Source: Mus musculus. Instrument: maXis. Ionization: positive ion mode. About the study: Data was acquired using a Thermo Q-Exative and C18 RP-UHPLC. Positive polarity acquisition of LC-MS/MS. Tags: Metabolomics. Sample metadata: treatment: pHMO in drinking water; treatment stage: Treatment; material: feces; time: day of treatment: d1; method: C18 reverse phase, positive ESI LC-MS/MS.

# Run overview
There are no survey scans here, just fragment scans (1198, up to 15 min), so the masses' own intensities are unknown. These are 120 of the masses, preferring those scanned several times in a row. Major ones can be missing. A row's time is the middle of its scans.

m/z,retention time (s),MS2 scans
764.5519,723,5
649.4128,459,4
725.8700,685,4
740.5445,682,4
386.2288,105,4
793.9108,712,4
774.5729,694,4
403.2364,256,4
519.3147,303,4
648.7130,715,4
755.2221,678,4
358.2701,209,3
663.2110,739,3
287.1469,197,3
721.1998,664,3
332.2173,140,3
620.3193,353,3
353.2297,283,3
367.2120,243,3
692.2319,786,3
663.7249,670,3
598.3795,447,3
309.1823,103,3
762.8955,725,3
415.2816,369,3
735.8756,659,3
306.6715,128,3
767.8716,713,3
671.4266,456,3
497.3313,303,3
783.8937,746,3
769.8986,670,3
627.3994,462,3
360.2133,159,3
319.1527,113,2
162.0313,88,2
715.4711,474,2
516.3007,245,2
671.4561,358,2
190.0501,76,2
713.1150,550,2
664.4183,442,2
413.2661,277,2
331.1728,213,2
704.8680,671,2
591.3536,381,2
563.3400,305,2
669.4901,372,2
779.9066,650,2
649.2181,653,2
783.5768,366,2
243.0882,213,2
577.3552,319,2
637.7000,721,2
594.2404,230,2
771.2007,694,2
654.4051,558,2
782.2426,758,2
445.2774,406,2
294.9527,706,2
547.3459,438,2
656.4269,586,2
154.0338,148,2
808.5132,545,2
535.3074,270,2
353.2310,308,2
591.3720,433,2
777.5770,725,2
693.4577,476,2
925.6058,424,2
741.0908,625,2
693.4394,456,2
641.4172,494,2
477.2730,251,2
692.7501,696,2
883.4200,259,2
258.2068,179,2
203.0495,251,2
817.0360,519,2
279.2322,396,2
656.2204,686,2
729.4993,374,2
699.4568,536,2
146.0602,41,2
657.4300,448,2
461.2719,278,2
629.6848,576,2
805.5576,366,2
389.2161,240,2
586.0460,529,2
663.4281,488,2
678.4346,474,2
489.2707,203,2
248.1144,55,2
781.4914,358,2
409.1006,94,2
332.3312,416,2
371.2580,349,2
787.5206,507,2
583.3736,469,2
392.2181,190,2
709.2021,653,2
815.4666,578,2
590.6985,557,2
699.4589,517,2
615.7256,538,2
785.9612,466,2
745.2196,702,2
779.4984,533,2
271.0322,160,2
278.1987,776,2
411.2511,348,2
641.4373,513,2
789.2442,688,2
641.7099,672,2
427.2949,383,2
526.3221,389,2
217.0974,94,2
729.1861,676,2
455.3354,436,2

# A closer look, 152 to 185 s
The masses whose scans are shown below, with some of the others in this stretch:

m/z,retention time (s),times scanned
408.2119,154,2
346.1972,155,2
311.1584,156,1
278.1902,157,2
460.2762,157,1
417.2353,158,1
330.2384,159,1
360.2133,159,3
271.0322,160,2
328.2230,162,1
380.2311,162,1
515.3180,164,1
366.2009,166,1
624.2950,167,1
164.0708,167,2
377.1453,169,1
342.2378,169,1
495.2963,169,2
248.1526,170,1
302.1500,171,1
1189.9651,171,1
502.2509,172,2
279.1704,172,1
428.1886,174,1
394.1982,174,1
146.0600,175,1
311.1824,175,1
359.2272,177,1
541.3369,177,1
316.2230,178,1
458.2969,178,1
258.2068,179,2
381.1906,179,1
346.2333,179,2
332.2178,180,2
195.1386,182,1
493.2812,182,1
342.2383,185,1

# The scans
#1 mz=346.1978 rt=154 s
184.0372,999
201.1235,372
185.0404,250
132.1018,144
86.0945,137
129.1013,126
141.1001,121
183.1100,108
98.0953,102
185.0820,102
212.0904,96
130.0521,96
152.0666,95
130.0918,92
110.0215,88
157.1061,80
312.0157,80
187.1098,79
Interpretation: Likely formula C15H27N3O6 ([M+H]+, ion C15H28N3O6+). A better scan would help confirm this.
Peaks: 212.0904 C10H14NO4+ | 201.1235 C9H17N2O3+ | 185.0820 C9H13O4+ | 152.0666 C3H10N3O4+ | 132.1018 C6H14NO2+ | 129.1013 C6H13N2O+ | 98.0953 C6H12N+
Possible structures for C15H27N3O6 [M+H]+ (probability): Asp-Ile-Val, CCC(C)C(NC(=O)C(N)CC(=O)O)C(=O)NC(C(=O)O)C(C)C 0.13 | Asp-Leu-Val, CC(C)CC(NC(=O)C(N)CC(=O)O)C(=O)NC(C(=O)O)C(C)C 0.11 | none of these 0.76

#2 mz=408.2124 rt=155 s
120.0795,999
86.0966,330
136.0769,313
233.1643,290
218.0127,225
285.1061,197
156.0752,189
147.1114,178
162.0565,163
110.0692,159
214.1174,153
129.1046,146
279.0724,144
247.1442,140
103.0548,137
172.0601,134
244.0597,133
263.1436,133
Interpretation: Likely formula C20H29N3O6 ([M+H]+, ion C20H30N3O6+). A better scan would help confirm this.
Peaks: 285.1061 C12H17N2O6+ | 263.1436 C19H19O+ | 247.1442 C14H19N2O2+ | 233.1643 C14H21N2O+ | 214.1174 C9H16N3O3+ | 172.0601 C7H10NO4+ | 136.0769 C8H10NO+ | 120.0795 C8H10N+ | 103.0548 C8H7+ | 86.0966 C5H12N+
Possible structures for C20H29N3O6 [M+H]+ (probability): Leu-Phe-Glu, CC(C)CC(N)C(=O)NC(Cc1ccccc1)C(=O)NC(CCC(=O)O)C(=O)O 0.06 | Phe-Leu-Glu, CC(C)CC(NC(=O)C(N)Cc1ccccc1)C(=O)NC(CCC(=O)O)C(=O)O 0.05 | none of these 0.89

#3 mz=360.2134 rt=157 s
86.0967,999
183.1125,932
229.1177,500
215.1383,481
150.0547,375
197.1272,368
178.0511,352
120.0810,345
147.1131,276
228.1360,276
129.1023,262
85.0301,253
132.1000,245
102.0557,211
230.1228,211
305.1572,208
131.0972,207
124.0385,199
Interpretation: Likely formula C16H29N3O6 ([M+H]+, ion C16H30N3O6+). A better scan would help confirm this.
Peaks: 229.1177 C10H17N2O4+ | 215.1383 C10H19N2O3+ | 197.1272 C10H17N2O2+ | 183.1125 C9H15N2O2+ | 178.0511 C9H8NO3+ | 150.0547 C8H8NO2+ | 147.1131 C6H15N2O2+ | 129.1023 C6H13N2O+ | 124.0385 C6H6NO2+ | 120.0810 C8H10N+ | 102.0557 C4H8NO2+ | 86.0967 C5H12N+

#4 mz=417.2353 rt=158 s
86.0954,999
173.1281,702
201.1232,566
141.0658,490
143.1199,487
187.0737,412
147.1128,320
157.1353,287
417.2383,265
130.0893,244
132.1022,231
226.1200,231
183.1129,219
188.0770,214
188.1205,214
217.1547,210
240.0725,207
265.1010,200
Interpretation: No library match. Formula: undetermined. Small ions: 86.0954 C5H12N+. Commonly read as 86.0954 (leucine or isoleucine immonium), though other structures fit.

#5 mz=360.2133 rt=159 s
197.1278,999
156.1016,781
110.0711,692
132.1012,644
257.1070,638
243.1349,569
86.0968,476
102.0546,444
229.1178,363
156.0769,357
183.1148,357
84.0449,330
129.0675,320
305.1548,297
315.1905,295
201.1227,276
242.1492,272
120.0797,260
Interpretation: Ion formula probably C16H30N3O6+.
Peaks: 315.1905 C15H27N2O5+ | 243.1349 C11H19N2O4+ | 242.1492 C11H20N3O3+ | 229.1178 C10H17N2O4+ | 201.1227 C9H17N2O3+ | 197.1278 C10H17N2O2+ | 156.1016 C8H14NO2+ | 156.0769 C6H10N3O2+ | 132.1012 C6H14NO2+ | 120.0797 C8H10N+ | 110.0711 C5H8N3+ | 102.0546 C4H8NO2+ | 86.0968 C5H12N+ | 84.0449 C4H6NO+

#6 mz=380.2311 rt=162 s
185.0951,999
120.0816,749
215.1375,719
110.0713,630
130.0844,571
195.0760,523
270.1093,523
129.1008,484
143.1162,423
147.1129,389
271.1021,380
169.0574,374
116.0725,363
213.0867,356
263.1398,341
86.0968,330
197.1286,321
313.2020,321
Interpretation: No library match. Formula: undetermined. Small ions: 120.0816 C8H10N+, 86.0968 C5H12N+. Commonly read as 120.0816 (phenylalanine immonium), 86.0968 (leucine or isoleucine immonium), though other structures fit.

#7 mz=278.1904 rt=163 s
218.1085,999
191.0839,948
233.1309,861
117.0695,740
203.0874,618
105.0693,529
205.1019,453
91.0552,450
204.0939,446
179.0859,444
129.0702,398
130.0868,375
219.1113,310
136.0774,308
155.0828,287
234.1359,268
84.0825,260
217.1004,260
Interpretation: The ion is C20H24N+.

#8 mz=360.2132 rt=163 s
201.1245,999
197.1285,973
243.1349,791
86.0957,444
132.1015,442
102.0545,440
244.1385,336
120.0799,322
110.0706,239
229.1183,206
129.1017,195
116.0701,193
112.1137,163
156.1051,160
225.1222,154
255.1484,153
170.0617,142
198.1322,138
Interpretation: Likely formula C16H29N3O6 ([M+H]+, ion C16H30N3O6+).
Peaks: 243.1349 C11H19N2O4+ | 229.1183 C10H17N2O4+ | 225.1222 C11H17N2O3+ | 201.1245 C9H17N2O3+ | 197.1285 C10H17N2O2+ | 132.1015 C6H14NO2+ | 129.1017 C6H13N2O+ | 120.0799 C8H10N+ | 116.0701 C5H10NO2+ | 110.0706 C5H8N3+ | 102.0545 C4H8NO2+ | 86.0957 C5H12N+
Possible structures for C16H29N3O6 [M+H]+ (probability): Val-Glu-Leu, CC(C)CC(NC(=O)C(CCC(=O)O)NC(=O)C(N)C(C)C)C(=O)O 0.11 | Glu-Leu-Val, CC(C)CC(NC(=O)C(N)CCC(=O)O)C(=O)NC(C(=O)O)C(C)C 0.06 | Val-Glu-Ile, CCC(C)C(NC(=O)C(CCC(=O)O)NC(=O)C(N)C(C)C)C(=O)O 0.06 | Glu-Val-Leu, CC(C)CC(NC(=O)C(NC(=O)C(N)CCC(=O)O)C(C)C)C(=O)O 0.04 | Glu-Ile-Val, CCC(C)C(NC(=O)C(N)CCC(=O)O)C(=O)NC(C(=O)O)C(C)C 0.03 | none of these 0.70

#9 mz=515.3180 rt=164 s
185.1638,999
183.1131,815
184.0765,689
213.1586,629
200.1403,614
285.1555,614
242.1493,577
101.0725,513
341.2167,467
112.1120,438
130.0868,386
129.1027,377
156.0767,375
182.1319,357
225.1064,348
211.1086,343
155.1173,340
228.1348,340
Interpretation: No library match. Formula: undetermined. Small ions: 112.1120 C7H14N+.

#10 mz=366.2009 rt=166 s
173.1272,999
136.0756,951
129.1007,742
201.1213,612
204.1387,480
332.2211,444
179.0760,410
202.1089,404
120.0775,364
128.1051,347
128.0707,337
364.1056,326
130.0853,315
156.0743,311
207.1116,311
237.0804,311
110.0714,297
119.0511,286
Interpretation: Likely formula C18H27N3O5 ([M+H]+, ion C18H28N3O5+). A better scan would help confirm this.
Peaks: 207.1116 C11H15N2O2+ | 204.1387 C13H18NO+ | 202.1089 C9H16NO4+ | 173.1272 C8H17N2O2+ | 136.0756 C8H10NO+ | 130.0853 C6H12NO2+ | 128.0707 C6H10NO2+ | 120.0775 C3H10N3O2+ | 110.0714 C5H8N3+
Possible structures for C18H27N3O5 [M+H]+ (probability): Tyr-Ala-Leu, CC(C)CC(NC(=O)C(C)NC(=O)C(N)Cc1ccc(O)cc1)C(=O)O 0.07 | Tyr-Ala-Ile, CCC(C)C(NC(=O)C(C)NC(=O)C(N)Cc1ccc(O)cc1)C(=O)O 0.06 | Ala-Tyr-Leu, CC(C)CC(NC(=O)C(Cc1ccc(O)cc1)NC(=O)C(C)N)C(=O)O 0.04 | none of these 0.83

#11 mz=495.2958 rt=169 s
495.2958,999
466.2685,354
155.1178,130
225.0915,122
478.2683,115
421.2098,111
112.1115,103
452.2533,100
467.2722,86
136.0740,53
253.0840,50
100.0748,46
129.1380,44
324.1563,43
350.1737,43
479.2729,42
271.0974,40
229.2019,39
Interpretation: Likely formula C28H38N4O4 ([M+H]+, ion C28H39N4O4+).
Peaks: 495.2958 precursor | 478.2683 C28H36N3O4+ | 466.2685 C27H36N3O4+ | 452.2533 C26H34N3O4+ | 421.2098 C25H29N2O4+ | 350.1737 C22H24NO3+ | 229.2019 C11H25N4O+ | 225.0915 C15H13O2+ | 155.1178 C8H15N2O+ | 129.1380 C7H17N2+ | 112.1115 C7H14N+ | 100.0748 C5H10NO+
Possible structures for C28H38N4O4 [M+H]+ (probability): O=C1CC2NCCCNCCCCN(CCCN1)C(=O)CCc1ccc(O)c(c1)Oc1ccc2cc1 (in silico) 0.17 | none of these 0.83

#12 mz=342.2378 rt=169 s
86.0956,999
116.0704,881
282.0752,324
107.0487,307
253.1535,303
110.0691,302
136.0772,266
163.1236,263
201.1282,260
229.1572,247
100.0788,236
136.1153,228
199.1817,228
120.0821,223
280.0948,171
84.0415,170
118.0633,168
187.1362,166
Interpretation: Ion formula probably C17H32N3O4+.

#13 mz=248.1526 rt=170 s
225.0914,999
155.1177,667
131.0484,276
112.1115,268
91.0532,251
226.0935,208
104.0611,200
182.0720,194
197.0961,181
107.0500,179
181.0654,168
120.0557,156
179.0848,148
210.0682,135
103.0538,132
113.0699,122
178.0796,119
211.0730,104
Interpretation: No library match. Formula: undetermined. Small ions: 112.1115 C7H14N+.

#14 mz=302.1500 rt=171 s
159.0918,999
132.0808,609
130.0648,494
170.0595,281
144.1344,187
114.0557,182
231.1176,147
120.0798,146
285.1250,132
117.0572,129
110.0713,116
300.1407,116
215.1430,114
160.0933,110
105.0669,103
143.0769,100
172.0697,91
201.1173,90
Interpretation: [M+H]+ of C16H19N3O3; a weak lead is trp-pro, NC(Cc1c[nH]c2ccccc12)C(=O)N1CCCC1C(=O)O or something close to it.
Peaks: 285.1250 C16H17N2O3+ | 215.1430 C15H19O+ | 170.0595 C11H8NO+ | 159.0918 C10H11N2+ | 132.0808 C9H10N+ | 130.0648 C9H8N+ | 120.0798 C8H10N+ | 114.0557 C5H8NO2+ | 110.0713 C5H8N3+ | 105.0669 C3H9N2O2+
Possible structures for C16H19N3O3 [M+H]+ (probability): trp-pro, NC(Cc1c[nH]c2ccccc12)C(=O)N1CCCC1C(=O)O 0.46 | none of these 0.54

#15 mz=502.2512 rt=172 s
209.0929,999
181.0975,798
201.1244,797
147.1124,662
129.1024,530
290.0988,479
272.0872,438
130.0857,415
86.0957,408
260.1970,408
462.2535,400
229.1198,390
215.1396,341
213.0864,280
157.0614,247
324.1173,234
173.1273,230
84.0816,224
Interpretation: Ion formula probably C21H36N5O9+. The call may need more than this one scan.
Peaks: 290.0988 C10H16N3O7+ | 272.0872 C10H14N3O6+ | 260.1970 C12H26N3O3+ | 229.1198 C10H17N2O4+ | 215.1396 C10H19N2O3+ | 213.0864 C9H13N2O4+ | 209.0929 C10H13N2O3+ | 201.1244 C9H17N2O3+ | 181.0975 C9H13N2O2+ | 157.0614 C6H9N2O3+ | 147.1124 C6H15N2O2+ | 130.0857 C6H12NO2+ | 129.1024 C6H13N2O+ | 86.0957 C5H12N+ | 84.0816 C5H10N+

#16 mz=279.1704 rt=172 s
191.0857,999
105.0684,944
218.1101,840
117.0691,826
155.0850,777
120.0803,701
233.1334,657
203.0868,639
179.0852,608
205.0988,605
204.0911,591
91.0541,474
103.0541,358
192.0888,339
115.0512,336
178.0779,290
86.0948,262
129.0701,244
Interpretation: Ion formula probably C15H23N2O3+.

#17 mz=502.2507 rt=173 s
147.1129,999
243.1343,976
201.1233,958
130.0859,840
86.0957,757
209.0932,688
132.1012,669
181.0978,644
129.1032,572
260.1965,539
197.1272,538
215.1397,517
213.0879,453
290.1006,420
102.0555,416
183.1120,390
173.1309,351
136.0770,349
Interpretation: Ion formula probably C21H36N5O9+. The call may need more than this one scan.
Peaks: 260.1965 C12H26N3O3+ | 243.1343 C11H19N2O4+ | 215.1397 C10H19N2O3+ | 213.0879 C9H13N2O4+ | 209.0932 C10H13N2O3+ | 201.1233 C9H17N2O3+ | 183.1120 C9H15N2O2+ | 181.0978 C9H13N2O2+ | 147.1129 C6H15N2O2+ | 136.0770 C8H10NO+ | 132.1012 C6H14NO2+ | 130.0859 C6H12NO2+ | 129.1032 C6H13N2O+ | 102.0555 C4H8NO2+ | 86.0957 C5H12N+

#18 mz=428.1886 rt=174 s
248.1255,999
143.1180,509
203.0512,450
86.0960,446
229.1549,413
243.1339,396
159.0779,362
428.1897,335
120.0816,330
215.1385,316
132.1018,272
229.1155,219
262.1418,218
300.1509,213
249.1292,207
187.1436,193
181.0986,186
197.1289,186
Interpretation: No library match. Formula: undetermined. Losses from the precursor: C6H12O6 to 248.1255. Small ions: 120.0816 C8H10N+, 86.0960 C5H12N+. Commonly read as 120.0816 (phenylalanine immonium), though other structures fit.

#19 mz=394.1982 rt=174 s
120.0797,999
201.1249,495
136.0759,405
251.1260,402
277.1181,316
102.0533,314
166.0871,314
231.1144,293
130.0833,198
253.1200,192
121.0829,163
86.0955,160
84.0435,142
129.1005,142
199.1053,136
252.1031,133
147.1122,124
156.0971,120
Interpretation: [M+H]+ of C19H27N3O6; a weak lead is Glu-Val-Phe, CC(C)C(NC(=O)C(N)CCC(=O)O)C(=O)NC(Cc1ccccc1)C(=O)O or something close to it.
Peaks: 277.1181 C14H17N2O4+ | 253.1200 C12H17N2O4+ | 252.1031 C16H14NO2+ | 231.1144 C13H15N2O2+ | 201.1249 C9H17N2O3+ | 166.0871 C9H12NO2+ | 147.1122 C6H15N2O2+ | 136.0759 C8H10NO+ | 120.0797 C8H10N+ | 86.0955 C5H12N+ | 84.0435 C4H6NO+
Possible structures for C19H27N3O6 [M+H]+ (probability): Glu-Val-Phe, CC(C)C(NC(=O)C(N)CCC(=O)O)C(=O)NC(Cc1ccccc1)C(=O)O 0.19 | Val-Glu-Phe, CC(C)C(N)C(=O)NC(CCC(=O)O)C(=O)NC(Cc1ccccc1)C(=O)O 0.05 | Glu-Phe-Val, CC(C)C(NC(=O)C(Cc1ccccc1)NC(=O)C(N)CCC(=O)O)C(=O)O 0.05 | CCCC(NC(=O)C(N)CCC(=O)O)C(=O)NC(Cc1ccccc1)C(=O)O (in silico) 0.03 | none of these 0.68

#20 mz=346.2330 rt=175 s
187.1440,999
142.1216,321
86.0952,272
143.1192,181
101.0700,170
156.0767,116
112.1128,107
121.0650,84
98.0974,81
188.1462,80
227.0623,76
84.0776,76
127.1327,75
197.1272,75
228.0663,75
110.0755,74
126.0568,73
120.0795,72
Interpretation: Ion formula probably C16H32N3O5+. A better scan would help confirm this.
Peaks: 197.1272 C10H17N2O2+ | 187.1440 C9H19N2O2+ | 156.0767 C6H10N3O2+ | 143.1192 C7H15N2O+ | 142.1216 C8H16NO+ | 121.0650 C8H9O+ | 120.0795 C8H10N+ | 112.1128 C7H14N+ | 101.0700 C4H9N2O+ | 98.0974 C6H12N+ | 86.0952 C5H12N+
Possible structures for C16H31N3O5 [M+H]+ (probability): Thr-Leu-Ile, CCC(C)C(NC(=O)C(CC(C)C)NC(=O)C(N)C(C)O)C(=O)O 0.13 | Thr-Leu-Leu, CC(C)CC(NC(=O)C(CC(C)C)NC(=O)C(N)C(C)O)C(=O)O 0.08 | Thr-Ile-Ile, CCC(C)C(NC(=O)C(NC(=O)C(N)C(C)O)C(C)CC)C(=O)O 0.07 | Thr-Ile-Leu, CCC(C)C(NC(=O)C(N)C(C)O)C(=O)NC(CC(C)C)C(=O)O 0.06 | none of these 0.66

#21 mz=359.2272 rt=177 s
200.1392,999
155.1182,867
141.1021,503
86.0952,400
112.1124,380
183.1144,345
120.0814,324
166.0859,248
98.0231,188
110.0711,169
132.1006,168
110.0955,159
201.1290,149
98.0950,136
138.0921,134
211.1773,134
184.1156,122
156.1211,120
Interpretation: [M+H]+ of C16H30N4O5; a weak lead is Asn-Ile-Leu, CCC(C)C(NC(=O)C(N)CC(N)=O)C(=O)NC(CC(C)C)C(=O)O or something close to it. Class: Polypeptides.
Peaks: 201.1290 C14H17O+ | 200.1392 C9H18N3O2+ | 166.0859 C9H12NO2+ | 155.1182 C8H15N2O+ | 141.1021 C7H13N2O+ | 138.0921 C8H12NO+ | 120.0814 C8H10N+ | 112.1124 C7H14N+ | 110.0955 C7H12N+ | 110.0711 C5H8N3+ | 98.0231 C4H4NO2+ | 86.0952 C5H12N+

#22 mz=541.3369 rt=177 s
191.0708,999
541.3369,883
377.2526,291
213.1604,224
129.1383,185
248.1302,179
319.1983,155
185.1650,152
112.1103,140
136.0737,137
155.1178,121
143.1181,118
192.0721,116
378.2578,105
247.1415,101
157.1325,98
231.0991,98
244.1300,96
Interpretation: Ion formula probably C30H45N4O5+. A better scan would help confirm this.
Peaks: 541.3369 precursor | 377.2526 C20H33N4O3+ | 319.1983 C13H27N4O5+ | 244.1300 C10H18N3O4+ | 231.0991 C9H15N2O5+ | 213.1604 C11H21N2O2+ | 191.0708 C11H11O3+ | 185.1650 C10H21N2O+ | 157.1325 C8H17N2O+ | 155.1178 C8H15N2O+ | 143.1181 C7H15N2O+ | 129.1383 C7H17N2+

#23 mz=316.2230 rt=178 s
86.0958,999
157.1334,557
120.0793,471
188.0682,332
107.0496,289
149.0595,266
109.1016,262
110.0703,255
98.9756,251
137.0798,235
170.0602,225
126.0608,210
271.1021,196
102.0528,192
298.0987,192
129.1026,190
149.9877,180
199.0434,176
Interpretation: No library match. Tentative formulas, best first: C15H30N3O4+, score 0.17. Small ions: 109.1016 C8H13+, 86.0958 C5H12N+. Commonly read as 86.0958 (leucine or isoleucine immonium), though other structures fit.

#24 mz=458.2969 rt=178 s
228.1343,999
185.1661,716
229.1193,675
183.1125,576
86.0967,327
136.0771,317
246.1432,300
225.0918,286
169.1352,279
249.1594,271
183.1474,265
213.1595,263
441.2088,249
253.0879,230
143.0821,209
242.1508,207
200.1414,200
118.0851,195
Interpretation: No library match. Formula: undetermined. Small ions: 118.0851 C5H12NO2+, 86.0967 C5H12N+. Commonly read as 86.0967 (leucine or isoleucine immonium), though other structures fit.

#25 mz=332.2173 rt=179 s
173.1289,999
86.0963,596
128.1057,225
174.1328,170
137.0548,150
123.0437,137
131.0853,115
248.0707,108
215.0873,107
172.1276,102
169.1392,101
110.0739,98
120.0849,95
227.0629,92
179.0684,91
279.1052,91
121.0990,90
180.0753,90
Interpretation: Ion formula probably C15H30N3O5+. A better scan would help confirm this.
Peaks: 180.0753 C8H10N3O2+ | 173.1289 C8H17N2O2+ | 137.0548 C3H9N2O4+ | 131.0853 C10H11+ | 128.1057 C7H14NO+ | 123.0437 C7H7O2+ | 86.0963 C5H12N+
Possible structures for C15H29N3O5 [M+H]+ (probability): Ser-Leu-Leu, CC(C)CC(NC(=O)C(CC(C)C)NC(=O)C(N)CO)C(=O)O 0.13 | Ser-Ile-Ile, CCC(C)C(NC(=O)C(NC(=O)C(N)CO)C(C)CC)C(=O)O 0.10 | Ser-Ile-Leu, CCC(C)C(NC(=O)C(N)CO)C(=O)NC(CC(C)C)C(=O)O 0.06 | Thr-Val-Ile, CCC(C)C(NC(=O)C(NC(=O)C(N)C(C)O)C(C)C)C(=O)O 0.05 | Ser-Leu-Ile, CCC(C)C(NC(=O)C(CC(C)C)NC(=O)C(N)CO)C(=O)O 0.05 | none of these 0.61

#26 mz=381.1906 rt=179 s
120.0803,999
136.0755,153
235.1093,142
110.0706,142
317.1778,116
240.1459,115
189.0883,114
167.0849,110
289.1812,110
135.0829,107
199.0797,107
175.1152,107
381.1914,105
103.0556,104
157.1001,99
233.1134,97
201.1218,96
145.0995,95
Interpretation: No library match. Formula: undetermined. Small ions: 103.0556 C8H7+.

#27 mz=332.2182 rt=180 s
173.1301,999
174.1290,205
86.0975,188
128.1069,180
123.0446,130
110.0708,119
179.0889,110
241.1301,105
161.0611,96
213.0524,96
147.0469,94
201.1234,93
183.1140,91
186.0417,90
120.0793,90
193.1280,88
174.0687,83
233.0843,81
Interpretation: Ion formula probably C15H30N3O5+. A better scan would help confirm this.
Peaks: 201.1234 C9H17N2O3+ | 183.1140 C9H15N2O2+ | 174.1290 C12H16N+ | 161.0611 C10H9O2+ | 128.1069 C7H14NO+ | 123.0446 C7H7O2+ | 110.0708 C5H8N3+ | 86.0975 C5H12N+
Possible structures for C15H29N3O5 [M+H]+ (probability): Ser-Leu-Leu, CC(C)CC(NC(=O)C(CC(C)C)NC(=O)C(N)CO)C(=O)O 0.13 | Ser-Ile-Ile, CCC(C)C(NC(=O)C(NC(=O)C(N)CO)C(C)CC)C(=O)O 0.10 | Ser-Ile-Leu, CCC(C)C(NC(=O)C(N)CO)C(=O)NC(CC(C)C)C(=O)O 0.06 | Thr-Val-Ile, CCC(C)C(NC(=O)C(NC(=O)C(N)C(C)O)C(C)C)C(=O)O 0.05 | Ser-Leu-Ile, CCC(C)C(NC(=O)C(CC(C)C)NC(=O)C(N)CO)C(=O)O 0.05 | none of these 0.61

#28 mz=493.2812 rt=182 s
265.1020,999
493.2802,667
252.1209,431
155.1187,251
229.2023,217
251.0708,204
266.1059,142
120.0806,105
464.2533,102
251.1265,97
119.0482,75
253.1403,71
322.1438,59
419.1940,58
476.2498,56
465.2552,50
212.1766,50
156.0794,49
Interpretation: [M+H]+ of C28H36N4O4; a weak lead is O=C1C2c3cc(ccc3OC2c2ccc(O)cc2)C2CC(O)=NCCCN1CCCCNCCCN2 or something close to it. A better scan would help confirm this.
Peaks: 493.2802 precursor | 464.2533 C27H34N3O4+ | 419.1940 C25H27N2O4+ | 322.1438 C20H20NO3+ | 265.1020 C21H13+ | 251.0708 C16H11O3+ | 229.2023 C11H25N4O+ | 212.1766 C11H22N3O+ | 155.1187 C8H15N2O+ | 120.0806 C8H10N+ | 119.0482 C8H7O+
Possible structures for C28H36N4O4 [M+H]+ (probability): O=C1C2c3cc(ccc3OC2c2ccc(O)cc2)C2CC(O)=NCCCN1CCCCNCCCN2 0.28 | O=C1CC2NCCCNCCCCN(CCCN1)C(=O)C=Cc1ccc(O)c(c1)Oc1ccc2cc1 0.10 | O=C1CC2NCCCNCCCCN(CCCN1)C(=O)C1c3c(cccc32)OC1c1ccc(O)cc1 0.09 | O=C1CC2NCCCCNCCCN(CCCN1)C(=O)C1c3cc2ccc3OC1c1ccc(O)cc1 0.05 | none of these 0.48

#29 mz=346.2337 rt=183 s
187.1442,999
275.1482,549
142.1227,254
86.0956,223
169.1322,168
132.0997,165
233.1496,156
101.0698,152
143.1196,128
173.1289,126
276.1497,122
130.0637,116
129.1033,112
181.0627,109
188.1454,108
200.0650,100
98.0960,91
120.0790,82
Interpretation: Ion formula probably C16H32N3O5+.
Peaks: 233.1496 C10H21N2O4+ | 187.1442 C9H19N2O2+ | 173.1289 C8H17N2O2+ | 169.1322 C9H17N2O+ | 142.1227 C8H16NO+ | 129.1033 C6H13N2O+ | 101.0698 C4H9N2O+ | 98.0960 C6H12N+ | 86.0956 C5H12N+
Possible structures for C16H31N3O5 [M+H]+ (probability): Thr-Ile-Ile, CCC(C)C(NC(=O)C(NC(=O)C(N)C(C)O)C(C)CC)C(=O)O 0.21 | Thr-Leu-Ile, CCC(C)C(NC(=O)C(CC(C)C)NC(=O)C(N)C(C)O)C(=O)O 0.12 | Thr-Ile-Leu, CCC(C)C(NC(=O)C(N)C(C)O)C(=O)NC(CC(C)C)C(=O)O 0.04 | Thr-Leu-Leu, CC(C)CC(NC(=O)C(CC(C)C)NC(=O)C(N)C(C)O)C(=O)O 0.03 | Leu-Thr-Ile, CCC(C)C(NC(=O)C(NC(=O)C(N)CC(C)C)C(C)O)C(=O)O 0.03 | none of these 0.57

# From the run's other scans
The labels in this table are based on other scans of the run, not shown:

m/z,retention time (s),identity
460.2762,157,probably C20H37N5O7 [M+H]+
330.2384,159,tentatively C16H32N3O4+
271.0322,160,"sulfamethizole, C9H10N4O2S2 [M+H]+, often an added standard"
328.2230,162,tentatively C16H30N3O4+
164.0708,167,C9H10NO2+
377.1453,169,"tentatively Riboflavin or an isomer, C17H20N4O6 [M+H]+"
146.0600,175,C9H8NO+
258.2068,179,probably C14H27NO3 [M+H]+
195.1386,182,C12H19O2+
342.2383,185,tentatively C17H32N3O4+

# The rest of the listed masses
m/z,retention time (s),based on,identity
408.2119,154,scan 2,probably C20H29N3O6 [M+H]+
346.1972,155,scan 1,probably C15H27N3O6 [M+H]+
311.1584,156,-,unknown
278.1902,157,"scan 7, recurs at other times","probably C20H24N+ (perhaps background, or a peak's tail)"
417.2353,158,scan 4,unknown
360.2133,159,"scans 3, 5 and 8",probably C16H29N3O6 [M+H]+
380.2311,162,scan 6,unknown
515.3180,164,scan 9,unknown
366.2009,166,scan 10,probably C18H27N3O5 [M+H]+
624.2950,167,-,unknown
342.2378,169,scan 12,tentatively C17H32N3O4+
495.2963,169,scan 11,probably C28H38N4O4 [M+H]+
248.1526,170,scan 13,unknown
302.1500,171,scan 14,"tentatively trp-pro or an isomer, C16H19N3O3 [M+H]+"
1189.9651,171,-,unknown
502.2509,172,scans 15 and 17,tentatively C21H36N5O9+
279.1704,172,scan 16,tentatively C15H23N2O3+
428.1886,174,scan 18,unknown
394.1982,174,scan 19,"tentatively Glu-Val-Phe or an isomer, C19H27N3O6 [M+H]+"
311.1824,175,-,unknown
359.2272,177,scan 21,"tentatively Asn-Ile-Leu or an isomer, C16H30N4O5 [M+H]+"
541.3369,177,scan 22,tentatively C30H45N4O5+
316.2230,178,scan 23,unknown
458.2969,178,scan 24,unknown
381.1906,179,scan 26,unknown
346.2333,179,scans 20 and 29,tentatively C16H32N3O5+
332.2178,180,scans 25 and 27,tentatively C15H30N3O5+
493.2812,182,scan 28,"tentatively O=C1C2c3cc(ccc3OC2c2ccc(O)cc2)C2CC(O)=NCCCN1CCCCNCCCN2 or an isomer, C28H36N4O4 [M+H]+"